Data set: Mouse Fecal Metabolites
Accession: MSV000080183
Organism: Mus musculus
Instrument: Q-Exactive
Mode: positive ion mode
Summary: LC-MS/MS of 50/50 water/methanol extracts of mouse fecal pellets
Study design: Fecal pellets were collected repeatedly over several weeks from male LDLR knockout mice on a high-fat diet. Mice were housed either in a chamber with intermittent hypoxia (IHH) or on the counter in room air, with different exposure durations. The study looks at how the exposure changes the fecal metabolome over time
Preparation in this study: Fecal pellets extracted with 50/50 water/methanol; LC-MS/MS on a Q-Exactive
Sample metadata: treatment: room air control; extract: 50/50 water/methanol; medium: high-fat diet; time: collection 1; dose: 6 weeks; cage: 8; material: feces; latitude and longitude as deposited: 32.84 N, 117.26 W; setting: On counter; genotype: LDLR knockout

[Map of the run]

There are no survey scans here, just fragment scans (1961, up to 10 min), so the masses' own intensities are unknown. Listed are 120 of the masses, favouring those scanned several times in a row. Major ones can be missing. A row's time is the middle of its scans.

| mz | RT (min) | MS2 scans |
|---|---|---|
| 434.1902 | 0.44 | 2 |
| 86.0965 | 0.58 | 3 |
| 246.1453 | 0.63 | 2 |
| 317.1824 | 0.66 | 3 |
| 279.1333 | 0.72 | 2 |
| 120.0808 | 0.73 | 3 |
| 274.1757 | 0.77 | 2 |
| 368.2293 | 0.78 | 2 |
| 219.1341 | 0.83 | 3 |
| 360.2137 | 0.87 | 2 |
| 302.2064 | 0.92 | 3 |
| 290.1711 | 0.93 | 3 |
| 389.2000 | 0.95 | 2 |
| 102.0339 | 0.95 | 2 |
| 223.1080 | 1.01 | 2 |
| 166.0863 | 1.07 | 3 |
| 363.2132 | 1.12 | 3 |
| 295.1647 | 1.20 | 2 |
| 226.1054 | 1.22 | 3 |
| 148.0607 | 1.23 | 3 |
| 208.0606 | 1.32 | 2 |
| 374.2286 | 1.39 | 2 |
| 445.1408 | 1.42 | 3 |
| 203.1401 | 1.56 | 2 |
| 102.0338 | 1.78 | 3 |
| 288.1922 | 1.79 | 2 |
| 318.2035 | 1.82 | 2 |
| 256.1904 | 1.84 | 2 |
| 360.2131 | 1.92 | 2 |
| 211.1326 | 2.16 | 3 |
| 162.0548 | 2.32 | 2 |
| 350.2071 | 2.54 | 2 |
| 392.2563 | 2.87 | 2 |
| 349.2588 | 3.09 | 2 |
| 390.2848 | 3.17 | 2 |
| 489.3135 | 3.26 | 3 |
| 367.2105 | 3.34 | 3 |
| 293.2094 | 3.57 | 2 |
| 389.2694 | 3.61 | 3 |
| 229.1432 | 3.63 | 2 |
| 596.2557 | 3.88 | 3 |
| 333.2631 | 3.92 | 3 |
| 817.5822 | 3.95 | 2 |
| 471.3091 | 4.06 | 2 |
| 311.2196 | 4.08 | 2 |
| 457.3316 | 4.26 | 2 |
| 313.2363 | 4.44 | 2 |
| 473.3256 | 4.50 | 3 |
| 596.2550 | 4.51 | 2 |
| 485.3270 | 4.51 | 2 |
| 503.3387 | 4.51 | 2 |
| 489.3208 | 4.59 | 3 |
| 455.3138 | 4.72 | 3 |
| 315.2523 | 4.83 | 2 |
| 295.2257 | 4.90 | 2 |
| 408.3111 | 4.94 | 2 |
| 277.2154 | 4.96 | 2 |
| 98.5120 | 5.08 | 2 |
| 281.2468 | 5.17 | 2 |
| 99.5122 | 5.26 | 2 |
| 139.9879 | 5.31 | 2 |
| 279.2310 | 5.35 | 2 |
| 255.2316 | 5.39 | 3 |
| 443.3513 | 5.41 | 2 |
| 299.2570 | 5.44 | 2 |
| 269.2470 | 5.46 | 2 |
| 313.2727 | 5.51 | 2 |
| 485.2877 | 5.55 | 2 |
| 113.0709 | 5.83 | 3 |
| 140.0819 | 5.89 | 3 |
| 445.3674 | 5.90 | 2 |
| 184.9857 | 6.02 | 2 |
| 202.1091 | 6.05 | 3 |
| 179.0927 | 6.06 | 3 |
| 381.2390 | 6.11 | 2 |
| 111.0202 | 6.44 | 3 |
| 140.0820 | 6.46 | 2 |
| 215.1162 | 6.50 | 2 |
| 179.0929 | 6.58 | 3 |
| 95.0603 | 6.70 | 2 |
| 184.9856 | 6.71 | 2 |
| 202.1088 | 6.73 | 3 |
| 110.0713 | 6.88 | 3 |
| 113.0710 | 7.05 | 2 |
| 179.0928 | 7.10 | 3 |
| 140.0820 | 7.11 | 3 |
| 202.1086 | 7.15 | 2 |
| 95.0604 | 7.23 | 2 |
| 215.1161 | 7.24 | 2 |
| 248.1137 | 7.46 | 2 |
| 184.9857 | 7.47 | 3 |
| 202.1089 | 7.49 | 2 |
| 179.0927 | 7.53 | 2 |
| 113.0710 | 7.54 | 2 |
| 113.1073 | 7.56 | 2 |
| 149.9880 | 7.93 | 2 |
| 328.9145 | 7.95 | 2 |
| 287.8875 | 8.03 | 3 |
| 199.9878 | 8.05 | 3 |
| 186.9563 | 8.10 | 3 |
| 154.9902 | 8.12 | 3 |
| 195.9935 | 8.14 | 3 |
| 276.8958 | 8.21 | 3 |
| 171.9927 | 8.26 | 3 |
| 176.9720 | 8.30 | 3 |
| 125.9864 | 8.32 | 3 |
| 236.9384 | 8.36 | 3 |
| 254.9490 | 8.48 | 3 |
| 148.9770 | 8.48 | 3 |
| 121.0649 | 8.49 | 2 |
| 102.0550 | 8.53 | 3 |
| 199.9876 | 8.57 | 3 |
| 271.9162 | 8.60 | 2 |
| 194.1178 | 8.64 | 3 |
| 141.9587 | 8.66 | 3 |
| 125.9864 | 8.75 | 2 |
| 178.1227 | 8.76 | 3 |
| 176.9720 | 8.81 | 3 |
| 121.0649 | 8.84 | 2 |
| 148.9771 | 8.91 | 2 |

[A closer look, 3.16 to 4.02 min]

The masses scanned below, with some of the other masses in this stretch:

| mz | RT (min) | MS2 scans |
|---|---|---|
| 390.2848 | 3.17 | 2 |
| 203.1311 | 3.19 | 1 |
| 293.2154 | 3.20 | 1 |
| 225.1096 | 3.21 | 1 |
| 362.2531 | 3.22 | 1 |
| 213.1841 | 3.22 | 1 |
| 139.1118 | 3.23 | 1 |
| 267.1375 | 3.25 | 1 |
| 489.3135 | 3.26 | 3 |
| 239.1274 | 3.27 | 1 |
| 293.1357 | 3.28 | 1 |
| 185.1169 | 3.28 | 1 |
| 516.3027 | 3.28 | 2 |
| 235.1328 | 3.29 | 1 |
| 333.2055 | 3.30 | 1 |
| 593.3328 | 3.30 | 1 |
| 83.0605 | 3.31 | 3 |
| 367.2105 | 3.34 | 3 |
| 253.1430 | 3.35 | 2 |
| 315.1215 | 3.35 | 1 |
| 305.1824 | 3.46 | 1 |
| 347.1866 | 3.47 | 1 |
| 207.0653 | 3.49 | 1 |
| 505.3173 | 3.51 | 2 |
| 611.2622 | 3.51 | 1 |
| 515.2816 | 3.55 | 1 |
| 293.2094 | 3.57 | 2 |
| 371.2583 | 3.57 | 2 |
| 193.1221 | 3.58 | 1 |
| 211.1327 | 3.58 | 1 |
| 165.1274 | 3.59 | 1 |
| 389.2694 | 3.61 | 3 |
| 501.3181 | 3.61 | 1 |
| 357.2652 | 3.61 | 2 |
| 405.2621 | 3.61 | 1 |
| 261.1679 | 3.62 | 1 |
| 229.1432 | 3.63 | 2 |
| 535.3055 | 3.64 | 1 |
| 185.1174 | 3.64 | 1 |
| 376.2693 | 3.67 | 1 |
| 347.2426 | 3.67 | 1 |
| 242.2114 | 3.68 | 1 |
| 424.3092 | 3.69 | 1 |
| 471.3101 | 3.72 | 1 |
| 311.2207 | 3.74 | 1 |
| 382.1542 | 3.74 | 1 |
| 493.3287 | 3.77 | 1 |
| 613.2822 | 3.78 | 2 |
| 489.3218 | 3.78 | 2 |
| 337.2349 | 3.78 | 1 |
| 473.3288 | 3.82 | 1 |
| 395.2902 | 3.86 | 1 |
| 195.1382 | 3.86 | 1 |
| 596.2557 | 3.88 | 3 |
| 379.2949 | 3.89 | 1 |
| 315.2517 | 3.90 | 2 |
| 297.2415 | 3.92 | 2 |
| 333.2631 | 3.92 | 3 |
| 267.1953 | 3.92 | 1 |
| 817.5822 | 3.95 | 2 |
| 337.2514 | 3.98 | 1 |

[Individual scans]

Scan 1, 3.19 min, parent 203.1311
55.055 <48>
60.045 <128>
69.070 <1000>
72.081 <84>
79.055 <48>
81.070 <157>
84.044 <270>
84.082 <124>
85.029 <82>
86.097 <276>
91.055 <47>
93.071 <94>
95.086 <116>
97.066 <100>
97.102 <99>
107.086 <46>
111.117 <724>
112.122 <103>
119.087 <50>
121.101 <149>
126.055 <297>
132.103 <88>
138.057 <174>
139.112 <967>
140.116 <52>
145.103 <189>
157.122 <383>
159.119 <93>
Low-mass fragments fit 111.117 C8H15+, 97.102 C7H13+, 95.086 C7H11+, 86.097 C5H12N+, 84.082 C5H10N+, 81.070 C6H9+, 72.081 C4H10N+, 69.070 C5H9+.

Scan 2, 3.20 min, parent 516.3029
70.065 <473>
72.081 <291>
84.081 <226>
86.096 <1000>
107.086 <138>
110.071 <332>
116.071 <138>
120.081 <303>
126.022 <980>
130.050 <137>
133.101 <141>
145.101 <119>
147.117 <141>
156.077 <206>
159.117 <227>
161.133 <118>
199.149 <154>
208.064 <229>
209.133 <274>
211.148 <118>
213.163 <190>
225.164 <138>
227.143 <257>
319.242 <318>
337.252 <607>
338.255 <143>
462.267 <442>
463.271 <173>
Formula only (level 4): C26H45NO7S, [M+H]+.
Peak formulas, by exact mass:
462.267 C26H40NO4S+ (loss of 3 H2O)
337.252 C24H33O+
319.242 C24H31+
227.143 C16H19O+
225.164 C17H21+
213.163 C16H21+
211.148 C16H19+
209.133 C16H17+
208.064 C7H14NO4S+
199.149 C15H19+
161.133 C12H17+
159.117 C12H15+
147.117 C11H15+
145.101 C11H13+
133.101 C10H13+
130.050 C5H8NO3+
126.022 C2H8NO3S+
120.081 C8H10N+
116.071 C5H10NO2+
107.086 C8H11+
86.096 C5H12N+
84.081 C5H10N+
72.081 C4H10N+
70.065 C4H8N+

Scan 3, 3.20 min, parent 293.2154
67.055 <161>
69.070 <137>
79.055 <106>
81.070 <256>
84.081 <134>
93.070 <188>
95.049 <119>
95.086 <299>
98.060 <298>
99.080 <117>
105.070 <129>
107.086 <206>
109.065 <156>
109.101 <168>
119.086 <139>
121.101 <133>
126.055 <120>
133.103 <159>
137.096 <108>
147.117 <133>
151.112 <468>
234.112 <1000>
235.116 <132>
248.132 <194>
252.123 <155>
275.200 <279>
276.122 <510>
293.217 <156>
Low-mass fragments fit 93.070 C7H9+, 84.081 C5H10N+, 81.070 C6H9+, 79.055 C6H7+, 69.070 C5H9+, 67.055 C5H7+.

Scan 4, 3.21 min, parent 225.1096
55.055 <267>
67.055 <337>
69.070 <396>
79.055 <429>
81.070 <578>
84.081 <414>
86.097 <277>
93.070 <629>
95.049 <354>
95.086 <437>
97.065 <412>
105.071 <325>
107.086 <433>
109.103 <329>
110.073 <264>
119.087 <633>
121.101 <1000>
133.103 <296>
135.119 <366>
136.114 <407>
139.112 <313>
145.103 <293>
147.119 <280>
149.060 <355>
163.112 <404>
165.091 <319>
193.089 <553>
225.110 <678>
Low-mass fragments fit 109.103 C8H13+, 95.086 C7H11+, 84.081 C5H10N+, 81.070 C6H9+, 69.070 C5H9+, 67.055 C5H7+, 55.055 C4H7+.

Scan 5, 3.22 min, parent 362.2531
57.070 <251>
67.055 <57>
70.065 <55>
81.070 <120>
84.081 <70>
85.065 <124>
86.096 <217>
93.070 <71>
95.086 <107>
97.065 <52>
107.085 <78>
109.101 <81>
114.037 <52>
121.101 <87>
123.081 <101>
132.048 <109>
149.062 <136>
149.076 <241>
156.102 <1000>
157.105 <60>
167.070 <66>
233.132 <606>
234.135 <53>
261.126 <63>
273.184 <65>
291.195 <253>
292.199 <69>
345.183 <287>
Ion formula C18H36NO6+; adduct and structure open. This scan alone may not settle the call.
Peak formulas, by exact mass:
291.195 C18H27O3+
273.184 C18H25O2+
167.070 C9H11O3+
156.102 C8H14NO2+
123.081 C8H11O+
109.101 C8H13+
107.085 C8H11+
97.065 C6H9O+
95.086 C7H11+
93.070 C7H9+
85.065 C5H9O+
81.070 C6H9+
67.055 C5H7+
57.070 C4H9+

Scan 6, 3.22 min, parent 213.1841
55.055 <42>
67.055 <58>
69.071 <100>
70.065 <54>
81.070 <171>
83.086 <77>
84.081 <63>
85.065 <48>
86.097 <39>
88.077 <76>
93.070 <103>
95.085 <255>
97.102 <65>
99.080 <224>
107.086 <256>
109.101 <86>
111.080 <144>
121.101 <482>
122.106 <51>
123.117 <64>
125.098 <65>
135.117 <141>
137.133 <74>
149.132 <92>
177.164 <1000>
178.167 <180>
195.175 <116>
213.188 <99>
Ion C13H25O2+, likely [M+H]+ of C13H24O2; structure open.
Peak formulas, by exact mass:
195.175 C13H23O+ (loss of H2O)
177.164 C13H21+ (loss of 2 H2O)
149.132 C11H17+
137.133 C10H17+ (loss of C3H8O2)
135.117 C10H15+
123.117 C9H15+ (loss of C4H10O2)
111.080 C7H11O+
109.101 C8H13+
107.086 C8H11+
99.080 C6H11O+
97.102 C7H13+
95.085 C7H11+
93.070 C7H9+
85.065 C5H9O+
83.086 C6H11+
81.070 C6H9+
69.071 C5H9+
67.055 C5H7+
55.055 C4H7+

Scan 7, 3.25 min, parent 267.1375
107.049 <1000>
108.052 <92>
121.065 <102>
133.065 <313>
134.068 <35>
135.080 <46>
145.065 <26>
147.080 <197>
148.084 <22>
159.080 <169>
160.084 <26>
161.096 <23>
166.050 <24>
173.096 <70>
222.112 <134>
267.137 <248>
Ion C18H19O2+, likely [M+H]+ of C18H18O2; structure open.
Candidates for C18H18O2 [M+H]+, with the chance of each:
8% 4b,5,6,10b,11,12-hexahydrochrysene-2,8-diol, Oc1ccc2c(c1)CCC1c3ccc(O)cc3CCC21
5% Oc1ccc2c(c1)CCC1(C2)Cc2ccc(O)cc2C1
4% Oc1ccc2c(c1)CC1(CC2)Cc2ccc(O)cc2C1
83% other
Peak formulas, by exact mass:
267.137 C18H19O2+ (precursor)
173.096 C12H13O+ (loss of C6H6O)
159.080 C11H11O+
147.080 C10H11O+
135.080 C9H11O+
133.065 C9H9O+
121.065 C8H9O+
107.049 C7H7O+

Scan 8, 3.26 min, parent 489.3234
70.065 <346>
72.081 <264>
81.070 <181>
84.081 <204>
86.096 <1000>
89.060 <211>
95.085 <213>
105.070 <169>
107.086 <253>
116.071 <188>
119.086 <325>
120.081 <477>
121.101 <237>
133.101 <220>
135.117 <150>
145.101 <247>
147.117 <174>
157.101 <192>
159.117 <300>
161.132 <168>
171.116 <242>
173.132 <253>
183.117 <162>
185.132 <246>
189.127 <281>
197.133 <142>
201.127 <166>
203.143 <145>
Low-mass fragments fit 161.132 C12H17+, 159.117 C12H15+, 157.101 C12H13+, 147.117 C11H15+, 145.101 C11H13+, 135.117 C10H15+, 133.101 C10H13+, 120.081 C8H10N+, 119.086 C9H11+, 116.071 C5H10NO2+, 107.086 C8H11+, 105.070 C8H9+, 95.085 C7H11+, 89.060 C4H9O2+, 86.096 C5H12N+, 84.081 C5H10N+, 81.070 C6H9+, 72.081 C4H10N+, 70.065 C4H8N+.

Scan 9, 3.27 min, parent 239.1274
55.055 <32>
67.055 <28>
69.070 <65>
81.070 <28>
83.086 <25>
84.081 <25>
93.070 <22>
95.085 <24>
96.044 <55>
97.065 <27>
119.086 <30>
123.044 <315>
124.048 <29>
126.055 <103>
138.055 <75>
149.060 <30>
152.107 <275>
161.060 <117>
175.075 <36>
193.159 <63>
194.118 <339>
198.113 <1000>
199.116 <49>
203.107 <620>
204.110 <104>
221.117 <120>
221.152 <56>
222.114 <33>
Tentative composition C13H19O4+. The call may need more than this one scan. Much of the strong signal is not assigned to this ion.

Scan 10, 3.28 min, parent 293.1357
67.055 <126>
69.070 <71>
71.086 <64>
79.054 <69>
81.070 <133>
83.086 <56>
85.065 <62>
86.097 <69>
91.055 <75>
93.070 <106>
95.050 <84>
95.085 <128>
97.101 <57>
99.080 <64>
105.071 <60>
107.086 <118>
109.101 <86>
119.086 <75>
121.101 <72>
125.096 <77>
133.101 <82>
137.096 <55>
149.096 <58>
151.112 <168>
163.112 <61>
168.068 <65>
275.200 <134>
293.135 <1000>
Low-mass fragments fit 133.101 C10H13+, 119.086 C9H11+, 109.101 C8H13+, 107.086 C8H11+, 105.071 C8H9+, 97.101 C7H13+, 95.085 C7H11+, 95.050 C6H7O+, 93.070 C7H9+, 91.055 C7H7+, 86.097 C5H12N+, 83.086 C6H11+, 81.070 C6H9+, 79.054 C6H7+, 71.086 C5H11+, 69.070 C5H9+, 67.055 C5H7+.

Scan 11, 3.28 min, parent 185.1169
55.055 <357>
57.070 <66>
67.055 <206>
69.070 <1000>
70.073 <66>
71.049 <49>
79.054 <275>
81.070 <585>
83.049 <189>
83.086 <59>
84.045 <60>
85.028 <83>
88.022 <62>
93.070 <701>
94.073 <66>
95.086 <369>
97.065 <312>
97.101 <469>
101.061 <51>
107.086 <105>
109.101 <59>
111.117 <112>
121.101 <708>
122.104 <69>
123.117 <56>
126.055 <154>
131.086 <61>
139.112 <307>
Ion C10H17O3+, likely [M+H]+ of C10H16O3; structure open.
Candidates, with the chance of each:
18% Sebacic acid, O=C(O)CCCCCCCCC(=O)O as [M+H-H2O]+
3% oxacycloundecane-2,11-dione, O=C1CCCCCCCCC(=O)O1 as [M+H]+
79% other
Peak formulas, by exact mass:
139.112 C9H15O+ (loss of CH2O2)
131.086 C10H11+ (loss of 3 H2O)
123.117 C9H15+ (loss of CH2O3)
111.117 C8H15+ (loss of C2H2O3)
109.101 C8H13+ (loss of C2H4O3)
107.086 C8H11+ (loss of C2H6O3)
101.061 C5H9O2+ (loss of C5H8O)
97.101 C7H13+ (loss of C3H4O3)
97.065 C6H9O+ (loss of C4H8O2)
95.086 C7H11+ (loss of C3H6O3)
93.070 C7H9+ (loss of C3H8O3)
85.028 C4H5O2+
83.086 C6H11+
83.049 C5H7O+
81.070 C6H9+
79.054 C6H7+
71.049 C4H7O+
69.070 C5H9+
67.055 C5H7+
57.070 C4H9+
55.055 C4H7+

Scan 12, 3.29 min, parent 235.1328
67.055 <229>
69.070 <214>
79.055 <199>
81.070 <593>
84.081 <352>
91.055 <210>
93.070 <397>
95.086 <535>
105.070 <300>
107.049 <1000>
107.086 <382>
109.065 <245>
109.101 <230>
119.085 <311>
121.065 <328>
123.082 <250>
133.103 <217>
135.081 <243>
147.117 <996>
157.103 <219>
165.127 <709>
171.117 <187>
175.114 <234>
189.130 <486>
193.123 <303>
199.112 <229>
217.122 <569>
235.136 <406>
Precursor loses H2O to 217.122, 2 H2O to 199.112, C2H2O to 193.123, CH2O2 + H2O to 171.117. Low-mass fragments fit 171.117 C13H15+, 147.117 C11H15+, 123.082 C8H11O+, 119.085 C9H11+, 109.101 C8H13+, 107.086 C8H11+, 105.070 C8H9+, 95.086 C7H11+, 93.070 C7H9+, 91.055 C7H7+, 84.081 C5H10N+, 81.070 C6H9+, 79.055 C6H7+, 69.070 C5H9+, 67.055 C5H7+.

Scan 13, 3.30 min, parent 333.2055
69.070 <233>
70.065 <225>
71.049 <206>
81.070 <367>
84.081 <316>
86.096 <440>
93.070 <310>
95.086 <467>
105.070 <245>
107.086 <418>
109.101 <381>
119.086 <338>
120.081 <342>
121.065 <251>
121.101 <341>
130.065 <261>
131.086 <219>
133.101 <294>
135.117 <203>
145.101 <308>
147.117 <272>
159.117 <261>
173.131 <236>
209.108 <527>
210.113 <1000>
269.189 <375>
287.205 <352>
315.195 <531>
Precursor loses H2O to 315.195, CH2O2 + H2O to 269.189. Low-mass fragments fit 159.117 C12H15+, 147.117 C11H15+, 145.101 C11H13+, 135.117 C10H15+, 133.101 C10H13+, 131.086 C10H11+, 130.065 C9H8N+, 120.081 C8H10N+, 119.086 C9H11+, 109.101 C8H13+, 107.086 C8H11+, 105.070 C8H9+, 95.086 C7H11+, 93.070 C7H9+, 86.096 C5H12N+, 84.081 C5H10N+, 81.070 C6H9+, 70.065 C4H8N+, 69.070 C5H9+.

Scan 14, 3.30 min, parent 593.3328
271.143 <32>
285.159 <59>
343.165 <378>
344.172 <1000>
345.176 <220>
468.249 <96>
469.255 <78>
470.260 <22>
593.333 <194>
Ion C33H45N4O6+, likely [M+H]+ of C33H44N4O6; structure open.
Candidates for C33H44N4O6 [M+H]+, with the chance of each:
16% CCC1=C(C)C(Cc2[nH]c(C=C3N=C(CC4NC(=O)C(C)C4CC)C(C)=C3CCC(=O)O)c(CCC(=O)O)c2C)NC1=O (in silico)
84% other
Peak formulas, by exact mass:
593.333 C33H45N4O6+ (precursor)
469.255 C28H37O6+
468.249 C26H34N3O5+
343.165 C19H23N2O4+
285.159 C17H21N2O2+

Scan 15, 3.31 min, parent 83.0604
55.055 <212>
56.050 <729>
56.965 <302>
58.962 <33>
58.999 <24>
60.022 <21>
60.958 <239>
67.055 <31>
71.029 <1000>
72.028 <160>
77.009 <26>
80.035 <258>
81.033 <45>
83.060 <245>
Ion formula C4H7N2+; adduct and structure open. This scan alone may not settle the call. Much of the strong signal is not assigned to this ion.

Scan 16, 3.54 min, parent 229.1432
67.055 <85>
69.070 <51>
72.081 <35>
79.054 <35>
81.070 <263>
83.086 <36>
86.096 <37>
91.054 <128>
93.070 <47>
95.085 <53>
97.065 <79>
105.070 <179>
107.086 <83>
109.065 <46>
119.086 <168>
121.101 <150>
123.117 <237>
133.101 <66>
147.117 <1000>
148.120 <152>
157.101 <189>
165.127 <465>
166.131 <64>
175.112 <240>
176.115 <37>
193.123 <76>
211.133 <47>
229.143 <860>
Ion formula C12H21O4+; adduct and structure open.
Peak formulas, by exact mass:
229.143 C12H21O4+ (precursor)
211.133 C12H19O3+ (loss of H2O)
193.123 C12H17O2+ (loss of 2 H2O)
175.112 C12H15O+ (loss of 3 H2O)
165.127 C11H17O+ (loss of CH2O2 + H2O)
157.101 C12H13+
147.117 C11H15+
133.101 C10H13+
123.117 C9H15+
119.086 C9H11+
109.065 C7H9O+
107.086 C8H11+
105.070 C8H9+
97.065 C6H9O+
95.085 C7H11+
93.070 C7H9+
91.054 C7H7+
81.070 C6H9+
69.070 C5H9+
67.055 C5H7+

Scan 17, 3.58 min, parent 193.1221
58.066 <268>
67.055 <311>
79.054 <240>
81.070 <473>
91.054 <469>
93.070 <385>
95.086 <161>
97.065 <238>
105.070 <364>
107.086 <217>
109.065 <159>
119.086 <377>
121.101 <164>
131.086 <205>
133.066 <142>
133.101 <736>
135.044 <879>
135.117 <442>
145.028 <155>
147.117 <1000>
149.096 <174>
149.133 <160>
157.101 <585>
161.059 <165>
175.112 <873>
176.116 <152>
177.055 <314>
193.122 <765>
Ion formula C12H17O2+; adduct and structure open.
Peak formulas, by exact mass:
193.122 C12H17O2+ (precursor)
175.112 C12H15O+ (loss of H2O)
157.101 C12H13+ (loss of 2 H2O)
149.133 C11H17+ (loss of CO2)
149.096 C10H13O+ (loss of C2H4O)
147.117 C11H15+ (loss of CH2O2)
135.117 C10H15+ (loss of C2H2O2)
135.044 C8H7O2+ (loss of C4H10)
133.101 C10H13+ (loss of C2H4O2)
131.086 C10H11+ (loss of C2H6O2)
119.086 C9H11+ (loss of C3H6O2)
109.065 C7H9O+ (loss of C5H8O)
107.086 C8H11+ (loss of C4H6O2)
105.070 C8H9+ (loss of C4H8O2)
97.065 C6H9O+ (loss of C6H8O)
95.086 C7H11+ (loss of C5H6O2)
93.070 C7H9+
91.054 C7H7+
81.070 C6H9+
79.054 C6H7+
67.055 C5H7+

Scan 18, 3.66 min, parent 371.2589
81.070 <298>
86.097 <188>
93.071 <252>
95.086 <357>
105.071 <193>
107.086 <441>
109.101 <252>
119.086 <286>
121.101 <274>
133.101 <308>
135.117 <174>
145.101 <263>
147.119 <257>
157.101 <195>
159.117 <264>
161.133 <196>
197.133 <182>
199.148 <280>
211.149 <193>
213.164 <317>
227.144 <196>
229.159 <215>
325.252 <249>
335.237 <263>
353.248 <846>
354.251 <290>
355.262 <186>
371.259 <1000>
Precursor ion composition C24H35O3+; no structure assigned.
Peak formulas, by exact mass:
371.259 C24H35O3+ (precursor)
353.248 C24H33O2+ (loss of H2O)
335.237 C24H31O+ (loss of 2 H2O)
325.252 C23H33O+ (loss of CH2O2)
229.159 C16H21O+
227.144 C16H19O+
213.164 C16H21+
211.149 C16H19+
199.148 C15H19+
197.133 C15H17+
161.133 C12H17+
159.117 C12H15+
157.101 C12H13+
145.101 C11H13+
135.117 C10H15+
133.101 C10H13+
119.086 C9H11+
109.101 C8H13+
107.086 C8H11+
105.071 C8H9+
95.086 C7H11+
93.071 C7H9+
81.070 C6H9+

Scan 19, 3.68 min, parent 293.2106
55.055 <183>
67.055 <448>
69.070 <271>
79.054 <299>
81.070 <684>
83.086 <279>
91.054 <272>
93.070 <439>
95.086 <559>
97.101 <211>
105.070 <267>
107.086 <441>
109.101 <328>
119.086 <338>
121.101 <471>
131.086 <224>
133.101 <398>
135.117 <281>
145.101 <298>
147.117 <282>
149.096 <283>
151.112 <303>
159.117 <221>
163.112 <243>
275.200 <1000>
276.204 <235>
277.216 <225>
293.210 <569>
Ion formula C18H29O3+; adduct and structure open. Class: Fatty Acyls.
Peak formulas, by exact mass:
293.210 C18H29O3+ (precursor)
275.200 C18H27O2+ (loss of H2O)
163.112 C11H15O+
159.117 C12H15+
151.112 C10H15O+
149.096 C10H13O+
147.117 C11H15+
145.101 C11H13+
135.117 C10H15+
133.101 C10H13+
131.086 C10H11+
119.086 C9H11+
109.101 C8H13+
107.086 C8H11+
105.070 C8H9+
97.101 C7H13+
95.086 C7H11+
93.070 C7H9+
91.054 C7H7+
83.086 C6H11+
81.070 C6H9+
79.054 C6H7+
69.070 C5H9+
67.055 C5H7+
55.055 C4H7+

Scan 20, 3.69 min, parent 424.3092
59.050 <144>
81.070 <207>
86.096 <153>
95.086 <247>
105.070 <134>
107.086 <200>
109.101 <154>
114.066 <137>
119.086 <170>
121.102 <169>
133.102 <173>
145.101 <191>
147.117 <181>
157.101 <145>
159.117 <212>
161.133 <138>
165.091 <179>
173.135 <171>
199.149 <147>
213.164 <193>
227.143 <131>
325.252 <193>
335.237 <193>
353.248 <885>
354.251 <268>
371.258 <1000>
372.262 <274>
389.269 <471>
[M+NH4]+ of C24H38O5; probably 3-alpha-7-beta-12-keto, CC(CCC(=O)O)C1CCC2C3C(O)CC4CC(O)CCC4(C)C3CC(=O)C12C or a near isomer.
Candidates for C24H38O5 [M+NH4]+, with the chance of each:
46% 3-alpha-7-beta-12-keto, CC(CCC(=O)O)C1CCC2C3C(O)CC4CC(O)CCC4(C)C3CC(=O)C12C
5% CC(CCC(=O)O)C1CCC2C3C(=O)C(O)C4CC(O)CCC4(C)C3CCC12C
4% 3alpha,12beta-Dihydroxy-11-oxo-5beta-cholan-24-oic Acid, CC(CCC(=O)O)C1CCC2C3CCC4CC(O)CCC4(C)C3C(=O)C(O)C12C
3% CC(CCC(=O)O)C1CCC2C3OC(=O)CC4CC(O)CCC4(C)C3CCC12C
3% CC(CCC(=O)O)C1CC(=O)C2C3CCC4CC(O)CCC4(C)C3CC(O)C12C
39% other
Peak formulas, by exact mass:
389.269 C24H37O4+ (loss of H2O + NH3)
371.258 C24H35O3+ (loss of 2 H2O + NH3)
353.248 C24H33O2+
335.237 C24H31O+
325.252 C23H33O+
227.143 C16H19O+
213.164 C16H21+
199.149 C15H19+
165.091 C10H13O2+
161.133 C12H17+
159.117 C12H15+
157.101 C12H13+
147.117 C11H15+
145.101 C11H13+
133.102 C10H13+
119.086 C9H11+
109.101 C8H13+
107.086 C8H11+
105.070 C8H9+
95.086 C7H11+
81.070 C6H9+
59.050 C3H7O+

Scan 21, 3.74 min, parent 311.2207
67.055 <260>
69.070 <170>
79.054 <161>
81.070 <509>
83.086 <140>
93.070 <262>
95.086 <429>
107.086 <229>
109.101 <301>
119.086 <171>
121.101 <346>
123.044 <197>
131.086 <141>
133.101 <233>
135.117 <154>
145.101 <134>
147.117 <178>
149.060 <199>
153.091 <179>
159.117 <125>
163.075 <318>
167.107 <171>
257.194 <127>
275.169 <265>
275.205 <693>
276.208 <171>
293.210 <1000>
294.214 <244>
Ion formula C18H31O4+; adduct and structure open.
Peak formulas, by exact mass:
293.210 C18H29O3+ (loss of H2O)
167.107 C10H15O2+
163.075 C10H11O2+
159.117 C12H15+
153.091 C9H13O2+
149.060 C9H9O2+
147.117 C11H15+
145.101 C11H13+
135.117 C10H15+
133.101 C10H13+
131.086 C10H11+
123.044 C7H7O2+
119.086 C9H11+
109.101 C8H13+
107.086 C8H11+
95.086 C7H11+
93.070 C7H9+
83.086 C6H11+
81.070 C6H9+
79.054 C6H7+
69.070 C5H9+
67.055 C5H7+

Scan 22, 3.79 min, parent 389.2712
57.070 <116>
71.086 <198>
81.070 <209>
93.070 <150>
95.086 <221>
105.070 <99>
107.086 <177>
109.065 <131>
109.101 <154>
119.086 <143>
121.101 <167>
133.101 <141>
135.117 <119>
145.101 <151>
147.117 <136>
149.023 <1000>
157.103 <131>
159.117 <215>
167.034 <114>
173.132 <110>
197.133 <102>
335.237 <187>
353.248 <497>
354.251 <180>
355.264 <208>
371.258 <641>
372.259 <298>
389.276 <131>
Comes out with scan 20, and together they fit one molecule, C24H38O5, as [M+NH4]+ there and [M+H-H2O]+ here. That would make the ion C24H37O4+.
Peak formulas, by exact mass:
371.258 C24H35O3+ (loss of H2O)
353.248 C24H33O2+ (loss of 2 H2O)
335.237 C24H31O+ (loss of 3 H2O)
197.133 C15H17+
173.132 C13H17+
167.034 C8H7O4+
159.117 C12H15+
149.023 C8H5O3+
147.117 C11H15+
145.101 C11H13+
135.117 C10H15+
133.101 C10H13+
119.086 C9H11+
109.101 C8H13+
109.065 C7H9O+
107.086 C8H11+
105.070 C8H9+
95.086 C7H11+
93.070 C7H9+
81.070 C6H9+
71.086 C5H11+
57.070 C4H9+

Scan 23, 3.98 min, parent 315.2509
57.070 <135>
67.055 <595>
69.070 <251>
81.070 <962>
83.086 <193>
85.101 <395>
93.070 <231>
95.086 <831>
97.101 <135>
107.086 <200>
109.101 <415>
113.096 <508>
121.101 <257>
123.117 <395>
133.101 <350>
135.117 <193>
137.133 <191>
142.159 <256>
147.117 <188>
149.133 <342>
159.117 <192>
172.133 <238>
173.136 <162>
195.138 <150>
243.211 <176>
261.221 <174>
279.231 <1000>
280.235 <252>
Ion C18H35O4+, likely [M+H]+ of C18H34O4; structure open. Class: Fatty Acyls.
Peak formulas, by exact mass:
279.231 C18H31O2+ (loss of 2 H2O)
261.221 C18H29O+ (loss of 3 H2O)
243.211 C18H27+
159.117 C12H15+
149.133 C11H17+
147.117 C11H15+
137.133 C10H17+
135.117 C10H15+
133.101 C10H13+
123.117 C9H15+
113.096 C7H13O+
109.101 C8H13+
107.086 C8H11+
97.101 C7H13+
95.086 C7H11+
93.070 C7H9+
85.101 C6H13+
83.086 C6H11+
81.070 C6H9+
69.070 C5H9+
67.055 C5H7+
57.070 C4H9+

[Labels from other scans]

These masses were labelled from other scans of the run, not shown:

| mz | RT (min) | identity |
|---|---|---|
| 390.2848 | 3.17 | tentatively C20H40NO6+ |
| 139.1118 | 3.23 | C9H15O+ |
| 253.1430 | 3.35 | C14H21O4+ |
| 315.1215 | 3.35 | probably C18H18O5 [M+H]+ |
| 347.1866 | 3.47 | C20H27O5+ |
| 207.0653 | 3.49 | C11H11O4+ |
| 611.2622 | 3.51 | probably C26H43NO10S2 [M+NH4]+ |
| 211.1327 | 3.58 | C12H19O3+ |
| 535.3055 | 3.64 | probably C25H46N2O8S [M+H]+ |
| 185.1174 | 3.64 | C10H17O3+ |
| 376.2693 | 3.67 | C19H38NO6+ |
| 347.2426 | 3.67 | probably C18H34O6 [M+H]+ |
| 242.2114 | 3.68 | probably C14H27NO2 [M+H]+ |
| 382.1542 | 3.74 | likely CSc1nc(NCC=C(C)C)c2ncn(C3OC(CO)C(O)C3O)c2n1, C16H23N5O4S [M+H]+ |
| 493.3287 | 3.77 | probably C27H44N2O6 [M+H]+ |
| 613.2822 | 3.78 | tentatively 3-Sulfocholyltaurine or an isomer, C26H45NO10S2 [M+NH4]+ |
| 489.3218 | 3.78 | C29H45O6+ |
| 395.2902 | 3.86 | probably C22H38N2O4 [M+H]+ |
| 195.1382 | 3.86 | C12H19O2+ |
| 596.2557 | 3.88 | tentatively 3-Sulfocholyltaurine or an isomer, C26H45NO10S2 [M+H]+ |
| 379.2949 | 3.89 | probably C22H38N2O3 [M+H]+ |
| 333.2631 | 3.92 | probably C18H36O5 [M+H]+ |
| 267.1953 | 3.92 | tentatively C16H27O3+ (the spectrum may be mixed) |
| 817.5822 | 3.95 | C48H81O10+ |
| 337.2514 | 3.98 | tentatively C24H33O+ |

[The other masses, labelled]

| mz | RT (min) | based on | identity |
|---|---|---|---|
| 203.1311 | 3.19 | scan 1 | unknown |
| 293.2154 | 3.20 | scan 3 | unknown |
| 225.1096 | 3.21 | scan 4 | unknown |
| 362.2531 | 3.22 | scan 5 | probably C18H36NO6+ |
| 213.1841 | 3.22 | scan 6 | probably C13H24O2 [M+H]+ |
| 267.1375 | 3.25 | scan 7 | probably C18H18O2 [M+H]+ |
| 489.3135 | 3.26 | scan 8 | unknown |
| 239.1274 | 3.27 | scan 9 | tentatively C13H19O4+ (the spectrum may be mixed) |
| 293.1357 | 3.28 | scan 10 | unknown |
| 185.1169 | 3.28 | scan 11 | probably C10H16O3 [M+H]+ |
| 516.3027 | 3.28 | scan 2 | probably C26H45NO7S [M+H]+ |
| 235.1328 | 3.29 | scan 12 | unknown |
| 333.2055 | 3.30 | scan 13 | unknown |
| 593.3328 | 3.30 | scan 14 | probably C33H44N4O6 [M+H]+ |
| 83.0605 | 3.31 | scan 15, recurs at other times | probably C4H7N2+ (the spectrum may be mixed) (perhaps background, or a peak's tail) |
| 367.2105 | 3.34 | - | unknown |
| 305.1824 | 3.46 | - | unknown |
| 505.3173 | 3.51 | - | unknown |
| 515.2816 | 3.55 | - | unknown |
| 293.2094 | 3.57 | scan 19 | C18H29O3+ |
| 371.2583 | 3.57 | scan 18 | C24H35O3+ |
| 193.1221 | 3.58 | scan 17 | C12H17O2+ |
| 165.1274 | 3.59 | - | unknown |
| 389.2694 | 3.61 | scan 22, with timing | probably [M+H-H2O]+ of the molecule that gives 424.3092 (likely 3-alpha-7-beta-12-keto or an isomer) |
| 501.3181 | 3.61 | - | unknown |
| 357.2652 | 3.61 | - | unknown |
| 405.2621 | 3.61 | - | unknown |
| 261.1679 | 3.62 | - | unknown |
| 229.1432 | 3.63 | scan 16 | C12H21O4+ |
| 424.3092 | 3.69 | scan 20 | likely 3-alpha-7-beta-12-keto or an isomer, C24H38O5 [M+NH4]+ |
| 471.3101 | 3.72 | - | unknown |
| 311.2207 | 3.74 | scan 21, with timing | probably [M+H-2H2O]+ of the molecule that gives 347.2426 (C18H34O6) |
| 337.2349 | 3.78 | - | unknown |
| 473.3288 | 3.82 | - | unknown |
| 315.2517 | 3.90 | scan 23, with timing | probably [M+H-H2O]+ of the molecule that gives 333.2631 (C18H36O5) |
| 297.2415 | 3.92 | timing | probably [M+H-2H2O]+ of the molecule that gives 333.2631 (C18H36O5) |

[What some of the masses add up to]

- At 3.67 min, 2 masses probably come from one molecule, C18H34O6: 347.2426 [M+H]+ and 311.2207 [M+H-2H2O]+.
- At 3.69 min, 2 masses probably come from one molecule, likely 3-alpha-7-beta-12-keto or an isomer (C24H38O5): 424.3092 [M+NH4]+ and 389.2694 [M+H-H2O]+.
- At 3.92 min, 3 masses probably come from one molecule, C18H36O5: 333.2631 [M+H]+, 315.2517 [M+H-H2O]+ and 297.2415 [M+H-2H2O]+.